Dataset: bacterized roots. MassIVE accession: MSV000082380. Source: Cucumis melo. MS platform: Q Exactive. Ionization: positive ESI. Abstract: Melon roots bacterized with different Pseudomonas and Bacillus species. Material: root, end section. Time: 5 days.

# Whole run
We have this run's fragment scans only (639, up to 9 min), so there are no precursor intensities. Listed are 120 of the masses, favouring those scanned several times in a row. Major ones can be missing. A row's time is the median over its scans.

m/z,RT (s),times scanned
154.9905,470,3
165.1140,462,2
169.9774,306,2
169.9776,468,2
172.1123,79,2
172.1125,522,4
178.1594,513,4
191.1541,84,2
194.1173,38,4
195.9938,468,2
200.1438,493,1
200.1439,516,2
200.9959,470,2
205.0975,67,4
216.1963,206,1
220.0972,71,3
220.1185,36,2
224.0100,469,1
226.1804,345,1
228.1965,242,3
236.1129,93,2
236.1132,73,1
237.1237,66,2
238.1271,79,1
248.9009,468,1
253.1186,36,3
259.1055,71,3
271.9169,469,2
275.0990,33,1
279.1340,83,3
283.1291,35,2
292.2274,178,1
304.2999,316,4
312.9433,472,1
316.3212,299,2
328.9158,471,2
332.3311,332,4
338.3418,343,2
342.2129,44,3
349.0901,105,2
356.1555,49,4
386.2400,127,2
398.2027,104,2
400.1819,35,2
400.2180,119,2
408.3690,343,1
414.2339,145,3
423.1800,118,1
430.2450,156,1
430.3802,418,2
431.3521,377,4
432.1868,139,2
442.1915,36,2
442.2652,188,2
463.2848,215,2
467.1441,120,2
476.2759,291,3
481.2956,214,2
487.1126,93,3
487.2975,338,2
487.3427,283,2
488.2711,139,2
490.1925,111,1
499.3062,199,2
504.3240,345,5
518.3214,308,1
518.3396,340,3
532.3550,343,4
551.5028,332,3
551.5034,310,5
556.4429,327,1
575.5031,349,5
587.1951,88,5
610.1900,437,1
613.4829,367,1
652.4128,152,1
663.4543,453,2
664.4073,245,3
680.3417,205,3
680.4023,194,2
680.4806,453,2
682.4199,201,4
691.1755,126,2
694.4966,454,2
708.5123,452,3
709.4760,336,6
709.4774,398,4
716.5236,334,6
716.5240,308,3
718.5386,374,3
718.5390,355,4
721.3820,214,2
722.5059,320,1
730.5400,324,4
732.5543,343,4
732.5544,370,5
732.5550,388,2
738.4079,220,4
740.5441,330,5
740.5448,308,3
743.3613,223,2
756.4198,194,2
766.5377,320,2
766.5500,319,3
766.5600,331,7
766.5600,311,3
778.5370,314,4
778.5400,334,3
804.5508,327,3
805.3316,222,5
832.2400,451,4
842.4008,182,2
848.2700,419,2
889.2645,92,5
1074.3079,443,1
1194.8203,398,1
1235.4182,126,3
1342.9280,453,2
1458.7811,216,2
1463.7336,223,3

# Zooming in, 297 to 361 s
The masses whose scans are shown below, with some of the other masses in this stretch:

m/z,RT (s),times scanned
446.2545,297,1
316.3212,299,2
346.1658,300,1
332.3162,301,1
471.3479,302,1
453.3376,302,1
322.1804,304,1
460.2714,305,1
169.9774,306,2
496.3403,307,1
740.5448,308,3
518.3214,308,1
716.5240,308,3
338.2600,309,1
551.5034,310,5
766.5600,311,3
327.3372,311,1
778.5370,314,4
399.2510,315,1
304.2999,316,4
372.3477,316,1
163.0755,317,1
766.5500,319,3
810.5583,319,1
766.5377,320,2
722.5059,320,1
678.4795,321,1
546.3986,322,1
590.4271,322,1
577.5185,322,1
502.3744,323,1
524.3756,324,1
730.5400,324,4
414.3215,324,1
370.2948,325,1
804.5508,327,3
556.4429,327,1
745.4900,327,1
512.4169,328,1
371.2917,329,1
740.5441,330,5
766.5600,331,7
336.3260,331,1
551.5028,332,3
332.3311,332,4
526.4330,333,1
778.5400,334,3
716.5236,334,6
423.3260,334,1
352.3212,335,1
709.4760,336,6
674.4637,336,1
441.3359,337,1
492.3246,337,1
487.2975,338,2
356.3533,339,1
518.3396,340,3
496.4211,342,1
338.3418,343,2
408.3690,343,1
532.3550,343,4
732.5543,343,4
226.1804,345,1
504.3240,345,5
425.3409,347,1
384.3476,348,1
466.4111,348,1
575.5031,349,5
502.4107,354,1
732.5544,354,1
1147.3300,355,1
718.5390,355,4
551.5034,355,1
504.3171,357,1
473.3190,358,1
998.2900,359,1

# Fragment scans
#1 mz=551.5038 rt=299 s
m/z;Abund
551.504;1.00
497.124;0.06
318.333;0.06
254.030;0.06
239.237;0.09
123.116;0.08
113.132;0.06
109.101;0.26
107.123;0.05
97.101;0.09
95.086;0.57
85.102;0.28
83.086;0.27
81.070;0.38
Peaks explained: 95.086 C7H11+, 85.102 C6H13+, 81.070 C6H9+. Ion formula probably C35H67O4+.

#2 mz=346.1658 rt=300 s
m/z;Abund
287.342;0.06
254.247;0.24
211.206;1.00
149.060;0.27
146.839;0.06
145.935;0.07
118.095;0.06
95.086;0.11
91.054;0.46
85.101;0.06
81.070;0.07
Ion formula probably C19H24NO5+. This spectrum alone may not be enough to confirm it.

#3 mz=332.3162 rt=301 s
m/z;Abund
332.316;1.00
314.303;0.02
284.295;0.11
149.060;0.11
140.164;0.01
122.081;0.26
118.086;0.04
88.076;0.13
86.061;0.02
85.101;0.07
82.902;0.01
Fragment formulas: 122.081 C4H12NO3+, 88.076 C4H10NO+. C19H42NO3+; most likely C19H41NO3 as [M+H]+. No structure assigned.
Possible structures for C19H41NO3 [M+H]+ (probability): CCCCCCCCCCCCCCC[N+]([O-])(CCO)CCO (in silico): 0.19 | other: 0.81

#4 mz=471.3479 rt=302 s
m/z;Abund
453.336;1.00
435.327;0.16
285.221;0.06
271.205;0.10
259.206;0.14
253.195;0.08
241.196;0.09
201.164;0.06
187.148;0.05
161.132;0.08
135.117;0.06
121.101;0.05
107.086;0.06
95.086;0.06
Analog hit: trihydroxycholestanoic acid | CC(CCCC(C)C1CCC2C3C(O)CC4CC(O)CCC4(C)C3CC(O)C12C)C(=O)O | [M+H-2H2O]+ | delta +56.0262 | +C3H4O. Ion formula C30H47O4+. The link is tentative.

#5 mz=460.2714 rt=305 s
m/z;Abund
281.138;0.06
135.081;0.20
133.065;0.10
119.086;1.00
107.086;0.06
Ion formula probably C26H38NO6+. This scan alone may not settle the call.

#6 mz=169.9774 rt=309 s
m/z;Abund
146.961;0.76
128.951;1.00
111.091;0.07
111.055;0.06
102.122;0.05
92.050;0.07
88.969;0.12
Reads as inorganic or metal-containing ion.

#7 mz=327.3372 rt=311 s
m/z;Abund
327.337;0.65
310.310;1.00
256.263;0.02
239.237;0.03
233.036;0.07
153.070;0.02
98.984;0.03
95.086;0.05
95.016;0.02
Losses from the precursor: NH3 to 310.310. Assigned product ions: 310.310 C20H40NO+, 95.086 C7H11+. C20H43N2O+; most likely C20H42N2O as [M+H]+. No structure assigned. Likely class: Fatty Acyls.

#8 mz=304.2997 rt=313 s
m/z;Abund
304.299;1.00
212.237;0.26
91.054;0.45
Assigned product ions: 212.237 C14H30N+, 91.054 C7H7+. [M]+ of C21H38N: Benzododecinium, CCCCCCCCCCCC[N+](C)(C)Cc1ccccc1, or an isomer much like it. Likely class: Benzene and substituted derivatives.

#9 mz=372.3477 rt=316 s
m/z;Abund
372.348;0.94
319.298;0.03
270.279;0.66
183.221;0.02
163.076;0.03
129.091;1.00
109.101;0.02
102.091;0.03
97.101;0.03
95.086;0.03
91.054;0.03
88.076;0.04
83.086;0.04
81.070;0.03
Assigned ions: 270.279 C17H36NO+, 129.091 C7H13O2+, 88.076 C4H10NO+, 83.086 C6H11+. Ion formula probably C22H46NO3+.

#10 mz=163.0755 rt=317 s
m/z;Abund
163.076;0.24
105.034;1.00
C10H11O2+; most likely C10H10O2 as [M+H]+. No structure assigned.
Possible structures for C10H10O2 [M+H]+ (probability): Allyl benzoate, C=CCOC(=O)c1ccccc1: 0.36 | Benzoylacetone, CC(=O)CC(=O)c1ccccc1: 0.20 | 1-(7-methoxycyclohepta-1,3,4,6-tetraen-1-yl)ethanone, COC1=CC=C=CC=C1C(C)=O: 0.14 | other: 0.30

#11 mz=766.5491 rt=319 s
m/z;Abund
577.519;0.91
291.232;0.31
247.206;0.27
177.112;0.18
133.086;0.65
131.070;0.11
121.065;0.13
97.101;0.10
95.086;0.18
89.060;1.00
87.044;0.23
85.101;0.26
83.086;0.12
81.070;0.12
By mass alone: 133.086 C6H13O3+, 95.086 C7H11+, 89.060 C4H9O2+, 87.044 C4H7O2+, 85.101 C6H13+. Possible markers: 133.086 (polyethylene glycol unit), 89.060 (polyethylene glycol unit).

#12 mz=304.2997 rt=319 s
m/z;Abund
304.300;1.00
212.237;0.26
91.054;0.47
Assigned product ions: 212.237 C14H30N+, 91.054 C7H7+. [M]+ of C21H38N: Benzododecinium, CCCCCCCCCCCC[N+](C)(C)Cc1ccccc1, or an isomer much like it.

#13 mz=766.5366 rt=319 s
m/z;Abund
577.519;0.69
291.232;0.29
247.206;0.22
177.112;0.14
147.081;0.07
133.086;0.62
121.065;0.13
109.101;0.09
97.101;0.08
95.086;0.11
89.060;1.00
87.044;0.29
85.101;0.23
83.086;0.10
By mass alone: 133.086 C6H13O3+, 121.065 C8H9O+, 89.060 C4H9O2+, 87.044 C4H7O2+, 85.101 C6H13+. Possible markers: 133.086 (polyethylene glycol unit), 89.060 (polyethylene glycol unit).

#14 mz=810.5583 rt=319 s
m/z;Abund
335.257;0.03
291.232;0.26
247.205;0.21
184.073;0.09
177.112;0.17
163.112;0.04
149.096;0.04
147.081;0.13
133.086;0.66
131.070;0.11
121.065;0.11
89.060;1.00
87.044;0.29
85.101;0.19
Assigned product ions: 291.232 C19H31O2+, 247.205 C17H27O+, 133.086 C6H13O3+, 89.060 C4H9O2+, 87.044 C4H7O2+, 85.101 C6H13+. [M+NH4]+ of C41H76O14; a weak lead is CCCCCCCCCc1ccc(OCCOCCOCCOCCOCCOCCOCCOCCOCCOCCOCCOCCOCCO)cc1 or something close to it.
Possible structures for C41H76O14 [M+NH4]+ (probability): CCCCCCCCCc1ccc(OCCOCCOCCOCCOCCOCCOCCOCCOCCOCCOCCOCCOCCO)cc1: 0.23 | CCCCCCC(C)(C)c1ccc(OCCOCCOCCOCCOCCOCCOCCOCCOCCOCCOCCOCCOCCO)cc1: 0.05 | CCC(C)CCC(CC)c1ccc(OCCOCCOCCOCCOCCOCCOCCOCCOCCOCCOCCOCCOCCO)cc1: 0.05 | CCCCCC(C)(CC)c1ccc(OCCOCCOCCOCCOCCOCCOCCOCCOCCOCCOCCOCCOCCO)cc1: 0.03 | other: 0.64

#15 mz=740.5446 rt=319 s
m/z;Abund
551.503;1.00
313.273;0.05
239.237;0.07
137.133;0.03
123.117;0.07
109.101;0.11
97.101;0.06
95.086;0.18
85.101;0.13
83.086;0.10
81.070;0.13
phosphatidylglycerol (or its isomer BMP); PG 32:0; C38H75O10P; [M+NH4]+. Only the total of carbons and double bonds is known.

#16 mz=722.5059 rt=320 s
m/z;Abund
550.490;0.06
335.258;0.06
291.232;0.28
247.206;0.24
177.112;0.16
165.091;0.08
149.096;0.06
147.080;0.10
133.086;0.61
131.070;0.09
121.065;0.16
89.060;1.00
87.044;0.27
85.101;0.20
Fragment formulas: 133.086 C6H13O3+, 89.060 C4H9O2+. [M+NH4]+ of C37H68O12; a weak lead is CCCCCCCCCc1ccc(OCCOCCOCCOCCOCCOCCOCCOCCOCCOCCOCCO)cc1 or something close to it.
Possible structures for C37H68O12 [M+NH4]+ (probability): CCCCCCCCCc1ccc(OCCOCCOCCOCCOCCOCCOCCOCCOCCOCCOCCO)cc1: 0.37 | CCCCCCC(C)(C)c1ccc(OCCOCCOCCOCCOCCOCCOCCOCCOCCOCCOCCO)cc1: 0.11 | CCC(C)CCC(CC)c1ccc(OCCOCCOCCOCCOCCOCCOCCOCCOCCOCCOCCO)cc1: 0.06 | other: 0.46

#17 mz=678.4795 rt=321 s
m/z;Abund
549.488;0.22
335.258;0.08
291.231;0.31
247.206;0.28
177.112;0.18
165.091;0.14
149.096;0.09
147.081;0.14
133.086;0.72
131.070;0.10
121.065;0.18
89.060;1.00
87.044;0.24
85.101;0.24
Fragment formulas: 133.086 C6H13O3+, 89.060 C4H9O2+. [M+NH4]+ of C35H64O11; a weak lead is CCCCCCCCCc1ccc(OCCOCCOCCOCCOCCOCCOCCOCCOCCOCCO)cc1 or something close to it. Likely class: Phenol ethers.
Possible structures for C35H64O11 [M+NH4]+ (probability): CCCCCCCCCc1ccc(OCCOCCOCCOCCOCCOCCOCCOCCOCCOCCO)cc1: 0.18 | CCCCCCC(C)(C)c1ccc(OCCOCCOCCOCCOCCOCCOCCOCCOCCOCCO)cc1: 0.14 | CC(C)CC(C)CC(C)c1ccc(OCCOCCOCCOCCOCCOCCOCCOCCOCCOCCO)cc1: 0.06 | other: 0.62

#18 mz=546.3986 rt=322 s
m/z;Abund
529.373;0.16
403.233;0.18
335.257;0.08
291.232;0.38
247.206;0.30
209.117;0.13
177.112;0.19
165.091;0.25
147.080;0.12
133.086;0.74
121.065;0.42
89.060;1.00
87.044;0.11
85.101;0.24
Losses from the precursor: NH3 to 529.373. [M+NH4]+ of C29H52O8; a weak lead is CCCCCCCCCc1ccc(OCCOCCOCCOCCOCCOCCOCCO)cc1 or something close to it. Likely class: Benzene and substituted derivatives.
Possible structures for C29H52O8 [M+NH4]+ (probability): CCCCCCCCCc1ccc(OCCOCCOCCOCCOCCOCCOCCO)cc1: 0.22 | CCCCCCC(C)(C)c1ccc(OCCOCCOCCOCCOCCOCCOCCO)cc1: 0.18 | other: 0.60

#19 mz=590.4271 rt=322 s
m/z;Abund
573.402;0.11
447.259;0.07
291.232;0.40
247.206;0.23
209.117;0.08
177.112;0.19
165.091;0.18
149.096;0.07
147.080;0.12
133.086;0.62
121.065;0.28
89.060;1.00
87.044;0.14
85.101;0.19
Assigned ions: 291.232 C19H31O2+, 247.206 C17H27O+, 165.091 C10H13O2+, 121.065 C8H9O+, 87.044 C4H7O2+, 85.101 C6H13+. [M+NH4]+ of C31H56O9; a weak lead is CCCCCCCCCc1ccc(OCCOCCOCCOCCOCCOCCOCCOCCO)cc1 or something close to it. Likely class: Phenol ethers.
Possible structures for C31H56O9 [M+NH4]+ (probability): CCCCCCCCCc1ccc(OCCOCCOCCOCCOCCOCCOCCOCCO)cc1: 0.30 | CCCCCCC(C)(C)c1ccc(OCCOCCOCCOCCOCCOCCOCCOCCO)cc1: 0.20 | other: 0.50

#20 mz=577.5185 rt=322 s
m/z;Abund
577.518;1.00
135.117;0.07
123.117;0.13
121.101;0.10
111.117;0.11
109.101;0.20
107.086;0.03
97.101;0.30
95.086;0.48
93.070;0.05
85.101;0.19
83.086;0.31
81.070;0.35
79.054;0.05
Assigned ions: 95.086 C7H11+, 81.070 C6H9+. Composition C37H69O4+; not identified further.

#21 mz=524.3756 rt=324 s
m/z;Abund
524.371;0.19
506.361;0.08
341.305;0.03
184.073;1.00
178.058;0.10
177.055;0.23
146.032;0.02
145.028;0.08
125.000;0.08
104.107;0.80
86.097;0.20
By mass alone: 104.107 C5H14NO+, 86.097 C5H12N+. Possible markers: 104.107 (choline). Formula candidates: C33H50NO4+ 0.69. If right, neutral C33H49NO4, [M+H]+.

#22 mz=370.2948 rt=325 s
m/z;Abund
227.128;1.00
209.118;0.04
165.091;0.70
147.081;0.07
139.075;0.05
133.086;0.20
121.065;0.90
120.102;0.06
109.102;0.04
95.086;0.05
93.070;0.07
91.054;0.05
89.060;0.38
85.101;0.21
Composition C21H40NO4+; not identified further. Likely class: Phenol ethers.

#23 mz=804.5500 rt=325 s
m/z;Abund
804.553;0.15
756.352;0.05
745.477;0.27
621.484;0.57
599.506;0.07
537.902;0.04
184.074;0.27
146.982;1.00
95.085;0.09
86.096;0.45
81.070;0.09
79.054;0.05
Fragment formulas: 745.477 C41H71NaO8P+, 146.982 C2H5NaO4P+, 86.096 C5H12N+, 81.070 C6H9+. C44H80NNaO8P+; most likely C44H80NO8P as [M+Na]+. No structure assigned. Likely class: Glycerophospholipids.

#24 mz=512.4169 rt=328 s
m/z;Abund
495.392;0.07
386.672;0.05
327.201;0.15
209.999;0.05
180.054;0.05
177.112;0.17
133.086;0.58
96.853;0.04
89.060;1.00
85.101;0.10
C26H58NO8+; most likely C26H54O8 as [M+NH4]+. No structure assigned. Likely class: Organooxygen compounds.

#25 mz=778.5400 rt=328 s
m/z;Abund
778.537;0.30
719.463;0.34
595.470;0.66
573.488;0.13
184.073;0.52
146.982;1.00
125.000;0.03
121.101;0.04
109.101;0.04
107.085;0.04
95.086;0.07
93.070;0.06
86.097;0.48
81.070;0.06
Assigned product ions: 719.463 C39H69NaO8P+, 573.488 C37H65O4+, 146.982 C2H5NaO4P+, 95.086 C7H11+, 86.097 C5H12N+, 81.070 C6H9+. C42H78NNaO8P+; most likely C42H78NO8P as [M+Na]+. No structure assigned. Likely class: Glycerophospholipids.

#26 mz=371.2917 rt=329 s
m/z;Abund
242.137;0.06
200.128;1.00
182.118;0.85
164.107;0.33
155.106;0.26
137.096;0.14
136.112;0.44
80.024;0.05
Fragments: 200.128 C10H18NO3+, 182.118 C10H16NO2+. C20H39N2O4+; most likely C20H35NO4 as [M+NH4]+. No structure assigned. Likely class: Fatty Acyls.

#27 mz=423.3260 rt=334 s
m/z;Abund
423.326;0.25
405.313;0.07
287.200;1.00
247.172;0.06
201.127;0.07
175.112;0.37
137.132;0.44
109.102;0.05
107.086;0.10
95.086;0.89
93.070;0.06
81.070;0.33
Composition C29H43O2+; not identified further.

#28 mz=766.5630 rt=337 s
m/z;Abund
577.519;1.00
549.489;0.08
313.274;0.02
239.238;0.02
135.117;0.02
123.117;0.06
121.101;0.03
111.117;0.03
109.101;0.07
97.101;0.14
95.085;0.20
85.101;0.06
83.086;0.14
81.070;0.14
Assigned product ions: 577.519 C37H69O4+, 549.489 C35H65O4+, 97.101 C7H13+, 95.085 C7H11+, 83.086 C6H11+, 81.070 C6H9+. Fragments are those of a phosphatidylglycerol (or its isomer BMP). Mass fits PG 34:1, C40H77O10P, as [M+NH4]+.

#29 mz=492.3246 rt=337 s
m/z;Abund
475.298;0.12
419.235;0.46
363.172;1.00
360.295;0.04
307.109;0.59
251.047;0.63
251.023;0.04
Losses from the precursor: NH3 to 475.298. Fragment formulas: 419.235 C24H36O4P+, 363.172 C20H28O4P+, 307.109 C16H20O4P+, 251.047 C12H12O4P+. Tentatively bis(2,4-ditert-butylphenyl) hydrogen phosphate, CC(C)(C)c1ccc(OP(=O)(O)Oc2ccc(C(C)(C)C)cc2C(C)(C)C)c(C(C)(C)C)c1 (C28H43O4P, [M+NH4]+). Likely class: Organic phosphoric acids and derivatives.
Possible structures for C28H43O4P [M+NH4]+ (probability): bis(2,4-ditert-butylphenyl) hydrogen phosphate, CC(C)(C)c1ccc(OP(=O)(O)Oc2ccc(C(C)(C)C)cc2C(C)(C)C)c(C(C)(C)C)c1: 0.64 | bis(2,6-ditert-butylphenyl) hydrogen phosphate, CC(C)(C)c1cccc(C(C)(C)C)c1OP(=O)(O)Oc1c(C(C)(C)C)cccc1C(C)(C)C: 0.04 | bis(3,5-ditert-butylphenyl) hydrogen phosphate, CC(C)(C)c1cc(OP(=O)(O)Oc2cc(C(C)(C)C)cc(C(C)(C)C)c2)cc(C(C)(C)C)c1: 0.03 | other: 0.29

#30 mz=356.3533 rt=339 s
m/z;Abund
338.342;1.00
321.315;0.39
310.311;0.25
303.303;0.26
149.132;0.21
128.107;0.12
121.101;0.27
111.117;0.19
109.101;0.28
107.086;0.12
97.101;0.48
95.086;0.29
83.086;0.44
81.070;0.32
Composition C22H46NO2+; not identified further.

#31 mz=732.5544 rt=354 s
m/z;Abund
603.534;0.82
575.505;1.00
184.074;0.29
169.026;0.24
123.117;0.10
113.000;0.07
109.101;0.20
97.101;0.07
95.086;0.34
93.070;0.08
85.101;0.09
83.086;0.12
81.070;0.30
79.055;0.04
Composition C40H79NO8P+; not identified further.

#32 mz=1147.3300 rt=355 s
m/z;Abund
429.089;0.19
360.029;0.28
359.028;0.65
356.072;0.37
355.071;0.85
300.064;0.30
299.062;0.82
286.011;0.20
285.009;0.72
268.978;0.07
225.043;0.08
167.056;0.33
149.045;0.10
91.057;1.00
Reads as siloxane background ion.

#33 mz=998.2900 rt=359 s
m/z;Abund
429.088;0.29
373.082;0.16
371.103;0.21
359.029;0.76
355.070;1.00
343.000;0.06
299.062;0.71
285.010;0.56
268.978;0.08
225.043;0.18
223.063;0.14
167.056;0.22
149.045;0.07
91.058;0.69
Reads as siloxane background ion.

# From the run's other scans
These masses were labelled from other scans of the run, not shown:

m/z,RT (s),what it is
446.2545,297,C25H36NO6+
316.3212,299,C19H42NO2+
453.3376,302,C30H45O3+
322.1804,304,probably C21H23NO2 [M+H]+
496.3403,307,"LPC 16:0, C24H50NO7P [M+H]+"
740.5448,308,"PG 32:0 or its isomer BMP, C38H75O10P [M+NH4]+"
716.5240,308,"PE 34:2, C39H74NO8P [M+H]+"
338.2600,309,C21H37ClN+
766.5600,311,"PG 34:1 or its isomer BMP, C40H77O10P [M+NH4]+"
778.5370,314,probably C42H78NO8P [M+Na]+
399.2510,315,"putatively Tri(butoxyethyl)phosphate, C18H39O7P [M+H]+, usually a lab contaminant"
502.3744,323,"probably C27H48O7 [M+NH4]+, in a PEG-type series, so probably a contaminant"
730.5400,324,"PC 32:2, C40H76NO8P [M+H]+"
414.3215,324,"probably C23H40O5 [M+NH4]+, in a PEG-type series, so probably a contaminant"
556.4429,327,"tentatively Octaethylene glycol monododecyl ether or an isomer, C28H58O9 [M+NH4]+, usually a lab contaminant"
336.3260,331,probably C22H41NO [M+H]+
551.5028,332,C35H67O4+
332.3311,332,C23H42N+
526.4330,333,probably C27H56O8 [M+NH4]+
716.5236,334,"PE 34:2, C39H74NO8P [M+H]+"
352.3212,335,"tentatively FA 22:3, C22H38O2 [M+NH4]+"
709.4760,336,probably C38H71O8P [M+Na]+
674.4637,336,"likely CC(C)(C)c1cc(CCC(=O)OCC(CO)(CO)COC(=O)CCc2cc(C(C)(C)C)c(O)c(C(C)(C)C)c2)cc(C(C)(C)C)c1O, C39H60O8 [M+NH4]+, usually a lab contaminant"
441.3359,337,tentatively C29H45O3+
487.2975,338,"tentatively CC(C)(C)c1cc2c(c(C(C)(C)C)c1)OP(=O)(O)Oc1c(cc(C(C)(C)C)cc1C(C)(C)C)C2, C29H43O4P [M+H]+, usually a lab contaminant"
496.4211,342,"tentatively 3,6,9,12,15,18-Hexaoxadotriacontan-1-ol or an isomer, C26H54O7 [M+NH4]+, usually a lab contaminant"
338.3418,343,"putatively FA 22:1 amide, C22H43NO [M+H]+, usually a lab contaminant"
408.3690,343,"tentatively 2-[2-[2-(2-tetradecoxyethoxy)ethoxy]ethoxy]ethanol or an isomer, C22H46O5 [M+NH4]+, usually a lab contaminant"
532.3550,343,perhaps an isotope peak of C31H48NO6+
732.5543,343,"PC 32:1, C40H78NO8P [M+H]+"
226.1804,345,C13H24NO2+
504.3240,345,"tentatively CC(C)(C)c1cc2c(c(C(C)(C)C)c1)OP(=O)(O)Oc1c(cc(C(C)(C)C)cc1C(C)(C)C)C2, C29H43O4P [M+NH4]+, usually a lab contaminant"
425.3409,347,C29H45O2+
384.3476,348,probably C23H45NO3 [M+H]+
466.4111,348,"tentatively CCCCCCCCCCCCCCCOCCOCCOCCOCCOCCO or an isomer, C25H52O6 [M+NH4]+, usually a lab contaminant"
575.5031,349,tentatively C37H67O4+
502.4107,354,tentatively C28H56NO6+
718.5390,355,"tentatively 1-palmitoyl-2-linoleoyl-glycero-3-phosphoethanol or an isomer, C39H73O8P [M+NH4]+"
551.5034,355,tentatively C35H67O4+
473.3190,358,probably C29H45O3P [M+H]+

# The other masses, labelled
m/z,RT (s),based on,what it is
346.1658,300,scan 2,tentatively C19H24NO5+
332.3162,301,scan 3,probably C19H41NO3 [M+H]+
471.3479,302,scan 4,C30H47O4+
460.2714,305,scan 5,tentatively C26H38NO6+
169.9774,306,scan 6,probably an inorganic or metal-containing ion
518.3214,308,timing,probably [M+Na]+ of the molecule that gives 496.3403 (LPC 16:0)
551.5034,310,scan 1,tentatively C35H67O4+
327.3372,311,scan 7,probably C20H42N2O [M+H]+
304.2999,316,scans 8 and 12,"Benzododecinium or an isomer, C21H38N [M]+, usually a lab contaminant"
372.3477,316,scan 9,tentatively C22H46NO3+
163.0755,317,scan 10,probably C10H10O2 [M+H]+
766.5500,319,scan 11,not assigned
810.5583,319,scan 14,"tentatively CCCCCCCCCc1ccc(OCCOCCOCCOCCOCCOCCOCCOCCOCCOCCOCCOCCOCCO)cc1 or an isomer, C41H76O14 [M+NH4]+, usually a lab contaminant"
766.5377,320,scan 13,not assigned
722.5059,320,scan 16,"tentatively CCCCCCCCCc1ccc(OCCOCCOCCOCCOCCOCCOCCOCCOCCOCCOCCO)cc1 or an isomer, C37H68O12 [M+NH4]+, usually a lab contaminant"
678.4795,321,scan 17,"tentatively CCCCCCCCCc1ccc(OCCOCCOCCOCCOCCOCCOCCOCCOCCOCCO)cc1 or an isomer, C35H64O11 [M+NH4]+, usually a lab contaminant"
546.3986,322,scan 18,"tentatively CCCCCCCCCc1ccc(OCCOCCOCCOCCOCCOCCOCCO)cc1 or an isomer, C29H52O8 [M+NH4]+, usually a lab contaminant"
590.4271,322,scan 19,"tentatively CCCCCCCCCc1ccc(OCCOCCOCCOCCOCCOCCOCCOCCO)cc1 or an isomer, C31H56O9 [M+NH4]+, usually a lab contaminant"
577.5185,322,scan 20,C37H69O4+
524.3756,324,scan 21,not assigned
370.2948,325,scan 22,"C21H40NO4+, in a PEG-type series, so probably a contaminant"
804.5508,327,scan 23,probably C44H80NO8P [M+Na]+
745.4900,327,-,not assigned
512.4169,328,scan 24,probably C26H54O8 [M+NH4]+
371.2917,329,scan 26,probably C20H35NO4 [M+NH4]+
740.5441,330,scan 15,"PG 32:0 or its isomer BMP, C38H75O10P [M+NH4]+"
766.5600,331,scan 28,"PG 34:1 or its isomer BMP, C40H77O10P [M+NH4]+"
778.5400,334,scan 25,probably C42H78NO8P [M+Na]+
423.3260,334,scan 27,C29H43O2+
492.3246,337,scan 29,"tentatively bis(2,4-ditert-butylphenyl) hydrogen phosphate, C28H43O4P [M+NH4]+, usually a lab contaminant"
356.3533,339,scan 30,C22H46NO2+
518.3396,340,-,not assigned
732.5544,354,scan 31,C40H79NO8P+
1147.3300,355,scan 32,probably a siloxane background ion
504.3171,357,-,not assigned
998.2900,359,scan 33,probably a siloxane background ion

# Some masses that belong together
- At 307 s, 2 masses probably come from one molecule, LPC 16:0 (C24H50NO7P): 496.3403 [M+H]+ and 518.3214 [M+Na]+.